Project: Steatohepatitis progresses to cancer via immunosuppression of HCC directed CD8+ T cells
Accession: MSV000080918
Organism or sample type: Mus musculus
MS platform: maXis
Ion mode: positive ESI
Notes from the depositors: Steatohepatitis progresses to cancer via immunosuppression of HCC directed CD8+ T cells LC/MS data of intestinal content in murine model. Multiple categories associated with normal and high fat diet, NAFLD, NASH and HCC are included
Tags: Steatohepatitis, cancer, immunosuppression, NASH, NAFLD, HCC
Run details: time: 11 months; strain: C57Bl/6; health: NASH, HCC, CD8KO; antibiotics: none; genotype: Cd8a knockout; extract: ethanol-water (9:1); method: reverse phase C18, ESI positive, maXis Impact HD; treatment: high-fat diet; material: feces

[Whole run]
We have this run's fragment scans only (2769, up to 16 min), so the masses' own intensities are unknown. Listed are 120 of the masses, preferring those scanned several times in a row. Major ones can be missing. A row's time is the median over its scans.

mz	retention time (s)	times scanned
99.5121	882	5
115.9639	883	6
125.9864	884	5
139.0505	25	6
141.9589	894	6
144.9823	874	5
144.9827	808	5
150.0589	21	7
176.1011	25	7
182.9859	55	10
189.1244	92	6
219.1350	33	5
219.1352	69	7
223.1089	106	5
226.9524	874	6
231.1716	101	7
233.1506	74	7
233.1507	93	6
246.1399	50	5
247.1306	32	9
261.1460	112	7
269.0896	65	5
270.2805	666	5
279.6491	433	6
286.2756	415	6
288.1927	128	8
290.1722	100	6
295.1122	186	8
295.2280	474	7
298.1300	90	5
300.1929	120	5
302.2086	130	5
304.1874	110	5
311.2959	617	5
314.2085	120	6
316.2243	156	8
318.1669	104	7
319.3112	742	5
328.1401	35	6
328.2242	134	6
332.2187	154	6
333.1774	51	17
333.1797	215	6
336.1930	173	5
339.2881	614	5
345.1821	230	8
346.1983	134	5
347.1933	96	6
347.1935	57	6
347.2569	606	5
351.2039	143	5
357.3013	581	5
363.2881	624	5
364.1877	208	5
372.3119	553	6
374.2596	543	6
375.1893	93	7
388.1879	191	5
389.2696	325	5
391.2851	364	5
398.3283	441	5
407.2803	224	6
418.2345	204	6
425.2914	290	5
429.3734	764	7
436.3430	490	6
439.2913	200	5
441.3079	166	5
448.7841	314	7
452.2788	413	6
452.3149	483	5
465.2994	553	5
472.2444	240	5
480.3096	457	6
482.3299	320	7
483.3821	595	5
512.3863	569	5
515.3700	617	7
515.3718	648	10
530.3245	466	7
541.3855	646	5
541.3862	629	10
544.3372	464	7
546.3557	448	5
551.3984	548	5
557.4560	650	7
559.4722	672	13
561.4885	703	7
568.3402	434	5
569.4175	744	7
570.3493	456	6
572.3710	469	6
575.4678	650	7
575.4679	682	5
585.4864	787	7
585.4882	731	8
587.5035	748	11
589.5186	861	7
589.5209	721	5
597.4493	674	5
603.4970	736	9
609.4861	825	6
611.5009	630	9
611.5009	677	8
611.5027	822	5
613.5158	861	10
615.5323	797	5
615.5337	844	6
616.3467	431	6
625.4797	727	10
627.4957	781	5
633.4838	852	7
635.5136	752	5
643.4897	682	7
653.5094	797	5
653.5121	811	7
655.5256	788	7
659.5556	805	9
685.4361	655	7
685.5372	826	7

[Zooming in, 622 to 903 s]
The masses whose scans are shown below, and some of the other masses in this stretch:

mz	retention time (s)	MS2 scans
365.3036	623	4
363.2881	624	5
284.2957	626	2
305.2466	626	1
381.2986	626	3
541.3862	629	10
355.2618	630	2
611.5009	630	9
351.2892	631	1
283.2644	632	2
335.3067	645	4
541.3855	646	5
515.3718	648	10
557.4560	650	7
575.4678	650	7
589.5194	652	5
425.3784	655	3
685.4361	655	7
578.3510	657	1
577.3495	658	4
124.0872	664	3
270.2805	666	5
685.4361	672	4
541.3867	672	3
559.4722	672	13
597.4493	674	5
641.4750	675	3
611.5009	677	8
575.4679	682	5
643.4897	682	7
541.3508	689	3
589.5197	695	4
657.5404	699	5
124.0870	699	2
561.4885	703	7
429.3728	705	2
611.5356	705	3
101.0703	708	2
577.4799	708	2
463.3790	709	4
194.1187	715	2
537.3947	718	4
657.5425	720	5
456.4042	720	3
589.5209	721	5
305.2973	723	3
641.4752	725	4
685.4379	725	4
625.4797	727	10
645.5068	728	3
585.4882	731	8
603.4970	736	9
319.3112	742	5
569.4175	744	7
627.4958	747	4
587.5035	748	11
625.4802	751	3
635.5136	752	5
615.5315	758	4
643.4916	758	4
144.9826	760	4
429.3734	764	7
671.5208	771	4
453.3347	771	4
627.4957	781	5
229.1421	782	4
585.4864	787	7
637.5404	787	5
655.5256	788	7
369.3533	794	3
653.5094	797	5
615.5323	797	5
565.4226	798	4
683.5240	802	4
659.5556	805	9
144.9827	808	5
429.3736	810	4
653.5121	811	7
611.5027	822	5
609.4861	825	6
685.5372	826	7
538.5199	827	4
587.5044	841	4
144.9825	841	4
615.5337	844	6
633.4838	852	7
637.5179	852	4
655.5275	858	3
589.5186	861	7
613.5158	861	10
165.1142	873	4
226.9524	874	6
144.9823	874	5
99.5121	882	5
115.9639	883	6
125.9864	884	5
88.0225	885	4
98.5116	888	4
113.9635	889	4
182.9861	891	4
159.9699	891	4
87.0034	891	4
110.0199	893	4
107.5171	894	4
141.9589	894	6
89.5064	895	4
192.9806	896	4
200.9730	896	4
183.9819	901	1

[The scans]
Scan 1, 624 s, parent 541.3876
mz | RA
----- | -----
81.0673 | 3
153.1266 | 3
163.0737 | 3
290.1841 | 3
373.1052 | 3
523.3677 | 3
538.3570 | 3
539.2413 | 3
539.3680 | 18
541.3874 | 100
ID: Formula: undetermined. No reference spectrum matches.

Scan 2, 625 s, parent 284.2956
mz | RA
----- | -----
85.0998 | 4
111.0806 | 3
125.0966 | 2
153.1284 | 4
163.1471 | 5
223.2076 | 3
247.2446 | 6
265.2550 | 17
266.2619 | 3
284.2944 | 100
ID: The ion is C18H38NO+. A better scan would help confirm this.

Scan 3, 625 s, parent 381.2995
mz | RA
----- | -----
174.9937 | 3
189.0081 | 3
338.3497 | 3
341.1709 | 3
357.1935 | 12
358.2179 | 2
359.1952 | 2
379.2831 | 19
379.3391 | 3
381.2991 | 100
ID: Ion formula probably C21H42NaO4+. A better scan would help confirm this.

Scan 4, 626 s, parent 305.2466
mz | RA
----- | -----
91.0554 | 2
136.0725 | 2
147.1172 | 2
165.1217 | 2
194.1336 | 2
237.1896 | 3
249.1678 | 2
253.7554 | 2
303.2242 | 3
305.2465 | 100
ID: Ion formula probably C20H33O2+. A better scan would help confirm this.

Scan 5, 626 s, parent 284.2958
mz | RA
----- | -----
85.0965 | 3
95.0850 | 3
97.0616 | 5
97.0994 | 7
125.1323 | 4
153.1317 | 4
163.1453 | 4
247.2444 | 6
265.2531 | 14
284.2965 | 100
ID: Ion formula probably C18H38NO+.

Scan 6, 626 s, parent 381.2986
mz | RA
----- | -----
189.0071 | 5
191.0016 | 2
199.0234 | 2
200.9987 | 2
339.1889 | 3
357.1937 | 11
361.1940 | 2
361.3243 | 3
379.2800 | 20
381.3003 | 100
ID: Ion formula probably C21H42NaO4+. A better scan would help confirm this.

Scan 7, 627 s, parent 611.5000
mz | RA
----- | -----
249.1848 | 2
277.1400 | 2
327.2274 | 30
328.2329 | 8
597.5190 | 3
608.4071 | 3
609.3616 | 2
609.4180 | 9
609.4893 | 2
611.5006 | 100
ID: Ion formula probably C38H68NaO4+. This ion alone may not settle the call. (p = 0.51).
Assigned peaks:
- 277.1400: C14H22NaO4+
- 327.2274: C20H32NaO2+
- 611.5006: C38H68NaO4+ (precursor)

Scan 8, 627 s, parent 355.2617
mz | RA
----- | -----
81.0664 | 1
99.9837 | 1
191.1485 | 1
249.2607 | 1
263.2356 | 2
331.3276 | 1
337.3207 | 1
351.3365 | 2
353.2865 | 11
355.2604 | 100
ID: Ion formula probably C22H36NaO2+. This ion alone may not settle the call.

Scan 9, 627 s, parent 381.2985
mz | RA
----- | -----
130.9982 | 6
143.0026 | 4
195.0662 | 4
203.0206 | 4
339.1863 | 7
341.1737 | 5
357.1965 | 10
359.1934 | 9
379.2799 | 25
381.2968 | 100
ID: Ion formula probably C21H42NaO4+. A better scan would help confirm this.

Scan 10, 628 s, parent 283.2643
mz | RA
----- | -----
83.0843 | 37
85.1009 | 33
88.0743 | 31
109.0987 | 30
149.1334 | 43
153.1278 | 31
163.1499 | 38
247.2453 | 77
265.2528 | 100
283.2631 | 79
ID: The ion is C18H35O2+.

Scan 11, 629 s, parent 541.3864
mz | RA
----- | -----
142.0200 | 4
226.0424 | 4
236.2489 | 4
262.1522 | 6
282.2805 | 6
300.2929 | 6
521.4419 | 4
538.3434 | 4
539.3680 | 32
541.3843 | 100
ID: Tentative formulas, best first: C29H53N2O7+ 0.10. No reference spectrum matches.

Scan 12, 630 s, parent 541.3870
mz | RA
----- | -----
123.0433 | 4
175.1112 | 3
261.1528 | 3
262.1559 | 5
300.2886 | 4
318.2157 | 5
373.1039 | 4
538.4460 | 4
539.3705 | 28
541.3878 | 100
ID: Tentative formulas, best first: C29H53N2O7+ 0.27. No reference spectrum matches.

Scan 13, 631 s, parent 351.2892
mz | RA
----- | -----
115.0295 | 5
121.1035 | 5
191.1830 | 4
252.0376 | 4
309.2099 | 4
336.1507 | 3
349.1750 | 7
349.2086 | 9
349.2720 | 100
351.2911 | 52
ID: Ion formula probably C20H40NaO3+. This ion alone may not settle the call.

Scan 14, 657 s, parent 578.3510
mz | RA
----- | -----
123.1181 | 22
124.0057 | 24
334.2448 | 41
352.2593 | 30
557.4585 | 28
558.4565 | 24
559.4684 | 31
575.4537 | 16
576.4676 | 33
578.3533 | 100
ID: Low-mass fragments fit 123.1181 C9H15+. Formula: undetermined. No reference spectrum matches.

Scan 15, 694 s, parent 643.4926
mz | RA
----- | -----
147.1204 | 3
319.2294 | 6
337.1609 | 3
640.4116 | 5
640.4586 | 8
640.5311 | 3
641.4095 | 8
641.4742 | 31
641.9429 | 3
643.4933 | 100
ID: Ion formula probably C38H68NaO6+. A better scan would help confirm this.

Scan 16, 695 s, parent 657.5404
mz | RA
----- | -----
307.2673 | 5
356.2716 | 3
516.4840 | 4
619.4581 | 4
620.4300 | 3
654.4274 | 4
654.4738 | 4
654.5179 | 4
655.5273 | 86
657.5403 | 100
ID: Ion formula probably C40H74NaO5+. A better scan would help confirm this.

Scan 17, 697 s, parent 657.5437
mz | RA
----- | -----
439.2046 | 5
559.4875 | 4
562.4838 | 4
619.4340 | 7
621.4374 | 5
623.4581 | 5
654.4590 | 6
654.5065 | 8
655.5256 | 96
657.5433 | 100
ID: Ion formula probably C40H74NaO5+. A better scan would help confirm this.

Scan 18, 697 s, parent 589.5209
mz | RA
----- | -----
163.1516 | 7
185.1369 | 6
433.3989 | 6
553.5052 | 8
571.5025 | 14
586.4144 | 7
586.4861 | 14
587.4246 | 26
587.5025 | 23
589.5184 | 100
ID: Ion formula probably C38H69O4+. A better scan would help confirm this.

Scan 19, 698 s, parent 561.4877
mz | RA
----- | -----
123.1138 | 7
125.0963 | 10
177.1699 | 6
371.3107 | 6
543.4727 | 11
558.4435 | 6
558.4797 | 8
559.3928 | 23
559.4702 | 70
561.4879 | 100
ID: Ion formula probably C36H65O4+.

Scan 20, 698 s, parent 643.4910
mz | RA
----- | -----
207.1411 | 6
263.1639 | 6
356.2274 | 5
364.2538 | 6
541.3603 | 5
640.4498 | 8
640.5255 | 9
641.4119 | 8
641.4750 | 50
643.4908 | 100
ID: Ion formula probably C38H68NaO6+. A better scan would help confirm this.

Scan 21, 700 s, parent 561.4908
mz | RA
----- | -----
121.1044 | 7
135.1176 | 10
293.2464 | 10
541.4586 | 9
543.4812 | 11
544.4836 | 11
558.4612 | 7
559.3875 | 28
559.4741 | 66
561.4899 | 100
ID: Ion formula probably C36H65O4+. A better scan would help confirm this.

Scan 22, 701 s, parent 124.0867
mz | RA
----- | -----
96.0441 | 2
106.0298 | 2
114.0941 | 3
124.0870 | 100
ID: Ion formula probably C6H10N3+. A better scan would help confirm this.

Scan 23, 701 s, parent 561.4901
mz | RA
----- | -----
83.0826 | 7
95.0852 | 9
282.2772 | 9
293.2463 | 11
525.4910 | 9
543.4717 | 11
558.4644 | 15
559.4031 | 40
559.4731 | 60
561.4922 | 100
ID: Ion formula probably C36H65O4+. A better scan would help confirm this.

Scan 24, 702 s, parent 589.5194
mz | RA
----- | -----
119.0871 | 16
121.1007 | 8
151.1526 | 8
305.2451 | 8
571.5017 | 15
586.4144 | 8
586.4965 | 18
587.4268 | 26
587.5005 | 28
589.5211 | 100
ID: Formula: undetermined. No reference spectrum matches.

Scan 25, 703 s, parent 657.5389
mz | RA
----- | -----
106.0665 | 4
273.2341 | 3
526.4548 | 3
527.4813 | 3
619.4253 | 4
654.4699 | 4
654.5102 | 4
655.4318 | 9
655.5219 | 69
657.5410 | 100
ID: Ion formula probably C40H74NaO5+. A better scan would help confirm this.

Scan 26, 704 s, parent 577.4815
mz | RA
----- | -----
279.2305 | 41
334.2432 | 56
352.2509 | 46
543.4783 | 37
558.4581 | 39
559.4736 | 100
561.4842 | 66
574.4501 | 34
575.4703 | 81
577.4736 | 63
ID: Losses from the precursor: H2O to 559.4736. Tentative formulas, best first: C34H66NaO5+ 0.12. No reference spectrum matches.

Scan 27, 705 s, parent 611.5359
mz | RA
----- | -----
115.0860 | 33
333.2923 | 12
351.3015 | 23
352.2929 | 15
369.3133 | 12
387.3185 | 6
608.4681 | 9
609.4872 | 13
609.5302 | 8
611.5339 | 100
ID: [M+H]+ of C36H70N2O5; a weak lead is NAOrn 15:0/16:0, CCCCCCCCCCCCCCC(=O)OC(CCCCCCCC)CCCCCCC(=O)NC(CCCN)C(=O)O or something close to it. (p = 0.67).
Assigned peaks:
- 115.0860: C5H11N2O+
- 333.2923: C21H37N2O+
- 351.3015: C21H39N2O2+
- 369.3133: C21H41N2O3+
- 387.3185: C21H43N2O4+
- 611.5339: C36H71N2O5+ (precursor)

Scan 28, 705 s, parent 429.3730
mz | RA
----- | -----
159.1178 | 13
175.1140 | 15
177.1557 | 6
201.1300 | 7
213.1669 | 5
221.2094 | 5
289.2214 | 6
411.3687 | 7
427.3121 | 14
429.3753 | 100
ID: Ion formula probably C29H49O2+.

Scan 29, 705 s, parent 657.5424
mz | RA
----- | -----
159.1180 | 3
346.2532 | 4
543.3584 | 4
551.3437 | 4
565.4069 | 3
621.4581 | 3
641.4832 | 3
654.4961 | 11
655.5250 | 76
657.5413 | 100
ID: Ion formula probably C40H74NaO5+. A better scan would help confirm this.

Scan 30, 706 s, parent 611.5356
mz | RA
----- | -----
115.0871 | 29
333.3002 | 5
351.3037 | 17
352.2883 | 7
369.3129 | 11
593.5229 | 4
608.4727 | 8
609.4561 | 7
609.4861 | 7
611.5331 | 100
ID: Likely NAOrn 15:0/16:0, CCCCCCCCCCCCCCC(=O)OC(CCCCCCCC)CCCCCCC(=O)NC(CCCN)C(=O)O or a close isomer (C36H70N2O5, [M+H]+). (p = 0.77).
Assigned peaks:
- 115.0871: C5H11N2O+
- 333.3002: C19H41O4+
- 351.3037: C21H39N2O2+
- 352.2883: C21H38NO3+
- 369.3129: C21H41N2O3+
- 593.5229: C36H69N2O4+ loss of H2O
- 611.5331: C36H71N2O5+ (precursor)
Structure candidates for C36H70N2O5 [M+H]+, most likely first:
- NAOrn 15:0/16:0, CCCCCCCCCCCCCCC(=O)OC(CCCCCCCC)CCCCCCC(=O)NC(CCCN)C(=O)O: 20%
- 5-amino-2-(7-henicosanoyloxydecanoylamino)pentanoic acid, CCCCCCCCCCCCCCCCCCCCC(=O)OC(CCC)CCCCCC(=O)NC(CCCN)C(=O)O: 6%
- CCCCCCCCCCCCCC(=O)OC(CCCCCCCC)CCCCCCCC(=O)NC(CCCN)C(=O)O: 4%
- 5-amino-2-(7-icosanoyloxyundecanoylamino)pentanoic acid, CCCCCCCCCCCCCCCCCCCC(=O)OC(CCCC)CCCCCC(=O)NC(CCCN)C(=O)O: 3%
- none of these: 67%

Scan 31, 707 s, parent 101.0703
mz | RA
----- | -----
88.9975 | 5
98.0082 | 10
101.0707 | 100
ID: The ion is C4H9N2O+. A better scan would help confirm this.

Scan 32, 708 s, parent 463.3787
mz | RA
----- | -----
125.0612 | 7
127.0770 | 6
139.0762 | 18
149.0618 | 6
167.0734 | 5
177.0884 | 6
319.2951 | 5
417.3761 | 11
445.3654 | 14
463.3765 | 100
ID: Ion formula probably C29H51O4+.

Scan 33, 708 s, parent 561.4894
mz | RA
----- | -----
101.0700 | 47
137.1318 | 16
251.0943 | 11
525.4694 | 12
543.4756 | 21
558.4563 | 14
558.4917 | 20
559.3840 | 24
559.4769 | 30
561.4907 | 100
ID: Ion formula probably C36H65O4+.

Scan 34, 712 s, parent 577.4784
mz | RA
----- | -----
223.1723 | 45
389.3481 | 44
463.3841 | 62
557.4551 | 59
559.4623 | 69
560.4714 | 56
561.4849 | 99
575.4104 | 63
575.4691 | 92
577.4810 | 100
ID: Ion formula probably C36H65O5+. A better scan would help confirm this. Some main peaks are unassigned, so the spectrum may be mixed.

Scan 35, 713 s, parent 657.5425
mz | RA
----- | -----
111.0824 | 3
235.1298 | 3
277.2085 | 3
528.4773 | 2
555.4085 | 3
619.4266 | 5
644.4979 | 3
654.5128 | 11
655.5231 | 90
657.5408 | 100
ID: Ion formula probably C40H74NaO5+. A better scan would help confirm this.

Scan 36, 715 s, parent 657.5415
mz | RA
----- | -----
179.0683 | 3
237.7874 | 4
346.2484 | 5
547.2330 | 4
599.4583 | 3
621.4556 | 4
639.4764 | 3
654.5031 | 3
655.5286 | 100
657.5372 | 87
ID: Ion formula probably C40H74NaO5+. A better scan would help confirm this.

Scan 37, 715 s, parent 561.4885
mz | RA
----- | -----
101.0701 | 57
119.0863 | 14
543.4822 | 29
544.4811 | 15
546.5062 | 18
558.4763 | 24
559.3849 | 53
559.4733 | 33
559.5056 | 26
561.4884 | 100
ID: Ion formula probably C36H65O4+. A better scan would help confirm this.

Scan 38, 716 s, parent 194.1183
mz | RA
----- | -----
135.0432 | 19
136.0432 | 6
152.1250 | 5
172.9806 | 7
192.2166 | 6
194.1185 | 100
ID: Ion formula probably C11H16NO2+.

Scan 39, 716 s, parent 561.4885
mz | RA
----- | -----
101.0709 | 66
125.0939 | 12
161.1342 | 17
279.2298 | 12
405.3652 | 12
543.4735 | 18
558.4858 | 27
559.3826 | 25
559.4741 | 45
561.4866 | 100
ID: Ion formula probably C36H65O4+. A better scan would help confirm this.

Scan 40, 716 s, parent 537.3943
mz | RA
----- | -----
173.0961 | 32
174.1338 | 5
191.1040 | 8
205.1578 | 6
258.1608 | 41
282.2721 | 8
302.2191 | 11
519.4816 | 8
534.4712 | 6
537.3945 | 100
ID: Ion formula probably C33H54NaO4+. This ion alone may not settle the call. (p = 0.70).
Assigned peaks:
- 173.0961: C12H13O+
- 191.1040: C10H16NaO2+
- 537.3945: C33H54NaO4+ (precursor)

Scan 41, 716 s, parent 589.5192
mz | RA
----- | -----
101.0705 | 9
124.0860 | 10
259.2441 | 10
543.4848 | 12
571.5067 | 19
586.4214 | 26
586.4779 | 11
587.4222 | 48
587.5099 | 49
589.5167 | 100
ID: Ion formula probably C38H69O4+.

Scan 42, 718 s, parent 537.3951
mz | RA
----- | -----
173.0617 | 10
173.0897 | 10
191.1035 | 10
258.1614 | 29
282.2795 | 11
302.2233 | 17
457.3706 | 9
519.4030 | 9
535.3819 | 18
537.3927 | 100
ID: Ion formula probably C33H54NaO4+. This ion alone may not settle the call.

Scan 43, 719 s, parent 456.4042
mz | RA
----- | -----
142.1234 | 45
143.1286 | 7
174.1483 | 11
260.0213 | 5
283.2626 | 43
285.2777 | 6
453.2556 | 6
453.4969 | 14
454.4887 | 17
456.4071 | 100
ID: Ion formula probably C27H54NO4+. (p = 0.59).
Assigned peaks:
- 142.1234: C8H16NO+
- 174.1483: C9H20NO2+
- 283.2626: C18H35O2+
- 285.2777: C18H37O2+
- 456.4071: C27H54NO4+ (precursor)

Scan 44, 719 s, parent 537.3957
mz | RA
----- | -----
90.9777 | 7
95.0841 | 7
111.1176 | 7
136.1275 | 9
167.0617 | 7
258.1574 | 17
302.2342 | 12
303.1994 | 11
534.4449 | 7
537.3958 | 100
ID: Ion formula probably C33H54NaO4+. This ion alone may not settle the call.

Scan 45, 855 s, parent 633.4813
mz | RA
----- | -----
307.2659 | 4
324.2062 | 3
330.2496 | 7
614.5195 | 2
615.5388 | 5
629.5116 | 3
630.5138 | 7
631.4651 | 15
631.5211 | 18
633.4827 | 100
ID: Formula: undetermined. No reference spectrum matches.

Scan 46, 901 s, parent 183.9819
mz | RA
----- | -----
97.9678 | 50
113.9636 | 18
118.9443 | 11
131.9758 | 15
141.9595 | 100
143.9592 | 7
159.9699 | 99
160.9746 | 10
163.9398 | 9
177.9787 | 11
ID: Likely inorganic or metal-containing ion. (p = 0.80)

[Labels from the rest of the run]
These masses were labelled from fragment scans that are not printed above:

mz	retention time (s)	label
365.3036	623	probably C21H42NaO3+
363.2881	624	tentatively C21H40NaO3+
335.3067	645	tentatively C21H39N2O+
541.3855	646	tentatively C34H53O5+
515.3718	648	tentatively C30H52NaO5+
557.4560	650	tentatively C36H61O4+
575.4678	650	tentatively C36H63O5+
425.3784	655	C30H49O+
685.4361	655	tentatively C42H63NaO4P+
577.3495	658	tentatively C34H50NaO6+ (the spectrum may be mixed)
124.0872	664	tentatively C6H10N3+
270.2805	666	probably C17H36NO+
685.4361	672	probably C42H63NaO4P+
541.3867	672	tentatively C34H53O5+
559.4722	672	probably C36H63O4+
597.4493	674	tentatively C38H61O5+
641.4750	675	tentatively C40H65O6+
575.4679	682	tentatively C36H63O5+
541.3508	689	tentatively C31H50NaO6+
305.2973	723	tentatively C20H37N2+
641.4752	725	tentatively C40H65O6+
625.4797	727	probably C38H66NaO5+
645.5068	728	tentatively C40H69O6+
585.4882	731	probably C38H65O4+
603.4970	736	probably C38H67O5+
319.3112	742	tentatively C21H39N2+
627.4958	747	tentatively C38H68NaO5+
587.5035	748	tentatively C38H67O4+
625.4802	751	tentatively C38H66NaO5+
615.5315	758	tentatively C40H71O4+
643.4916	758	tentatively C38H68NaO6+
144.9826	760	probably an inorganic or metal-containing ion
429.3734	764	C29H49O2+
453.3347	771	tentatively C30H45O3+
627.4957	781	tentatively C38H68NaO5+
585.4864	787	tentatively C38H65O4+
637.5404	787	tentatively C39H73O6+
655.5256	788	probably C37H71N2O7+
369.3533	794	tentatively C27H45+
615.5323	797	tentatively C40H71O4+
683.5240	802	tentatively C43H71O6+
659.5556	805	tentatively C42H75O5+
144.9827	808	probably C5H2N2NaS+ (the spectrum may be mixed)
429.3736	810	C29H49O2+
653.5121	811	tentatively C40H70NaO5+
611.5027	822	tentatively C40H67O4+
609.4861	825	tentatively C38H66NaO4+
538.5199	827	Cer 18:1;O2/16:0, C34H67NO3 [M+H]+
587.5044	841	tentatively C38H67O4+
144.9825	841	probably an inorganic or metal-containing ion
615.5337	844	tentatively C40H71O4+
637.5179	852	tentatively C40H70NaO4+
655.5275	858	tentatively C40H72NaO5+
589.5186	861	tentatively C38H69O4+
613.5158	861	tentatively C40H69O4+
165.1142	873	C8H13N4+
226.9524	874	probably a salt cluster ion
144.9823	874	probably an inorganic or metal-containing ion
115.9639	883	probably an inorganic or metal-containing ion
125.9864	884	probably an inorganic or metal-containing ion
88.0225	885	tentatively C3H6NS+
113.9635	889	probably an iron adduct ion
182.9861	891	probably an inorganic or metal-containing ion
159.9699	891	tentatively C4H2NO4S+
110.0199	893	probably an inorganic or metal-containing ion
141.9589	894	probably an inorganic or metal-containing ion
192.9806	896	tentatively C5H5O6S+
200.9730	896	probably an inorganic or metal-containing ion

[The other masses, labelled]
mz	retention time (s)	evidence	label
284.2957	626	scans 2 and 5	probably C18H38NO+
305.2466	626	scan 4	tentatively C20H33O2+
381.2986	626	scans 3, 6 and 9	tentatively C21H42NaO4+
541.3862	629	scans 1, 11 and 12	unknown
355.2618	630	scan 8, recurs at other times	tentatively C22H36NaO2+ (perhaps background, or a peak's tail)
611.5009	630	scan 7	tentatively C38H68NaO4+
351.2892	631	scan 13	tentatively C20H40NaO3+
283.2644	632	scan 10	probably C18H35O2+
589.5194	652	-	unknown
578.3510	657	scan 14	unknown
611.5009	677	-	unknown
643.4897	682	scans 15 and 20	tentatively C38H68NaO6+
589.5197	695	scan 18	tentatively C38H69O4+
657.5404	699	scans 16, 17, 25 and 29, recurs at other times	tentatively C40H74NaO5+ (perhaps background, or a peak's tail)
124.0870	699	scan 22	tentatively C6H10N3+
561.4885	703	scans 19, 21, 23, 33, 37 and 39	tentatively C36H65O4+
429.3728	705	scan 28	tentatively C29H49O2+
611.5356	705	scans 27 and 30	likely NAOrn 15:0/16:0 or an isomer, C36H70N2O5 [M+H]+
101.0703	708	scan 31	probably C4H9N2O+
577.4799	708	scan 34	tentatively C36H65O5+ (the spectrum may be mixed)
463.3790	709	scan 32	tentatively C29H51O4+
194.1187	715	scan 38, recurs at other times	tentatively C11H16NO2+ (perhaps background, or a peak's tail)
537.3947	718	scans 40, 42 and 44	tentatively C33H54NaO4+
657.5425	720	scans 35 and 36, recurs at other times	tentatively C40H74NaO5+ (perhaps background, or a peak's tail)
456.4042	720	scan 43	tentatively C27H54NO4+
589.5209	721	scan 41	tentatively C38H69O4+
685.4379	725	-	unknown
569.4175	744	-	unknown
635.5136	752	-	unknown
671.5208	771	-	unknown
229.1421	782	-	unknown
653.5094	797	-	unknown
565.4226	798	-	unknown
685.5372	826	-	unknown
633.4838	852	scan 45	unknown
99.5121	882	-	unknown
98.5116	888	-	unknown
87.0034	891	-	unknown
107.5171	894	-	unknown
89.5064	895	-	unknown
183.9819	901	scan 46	probably an inorganic or metal-containing ion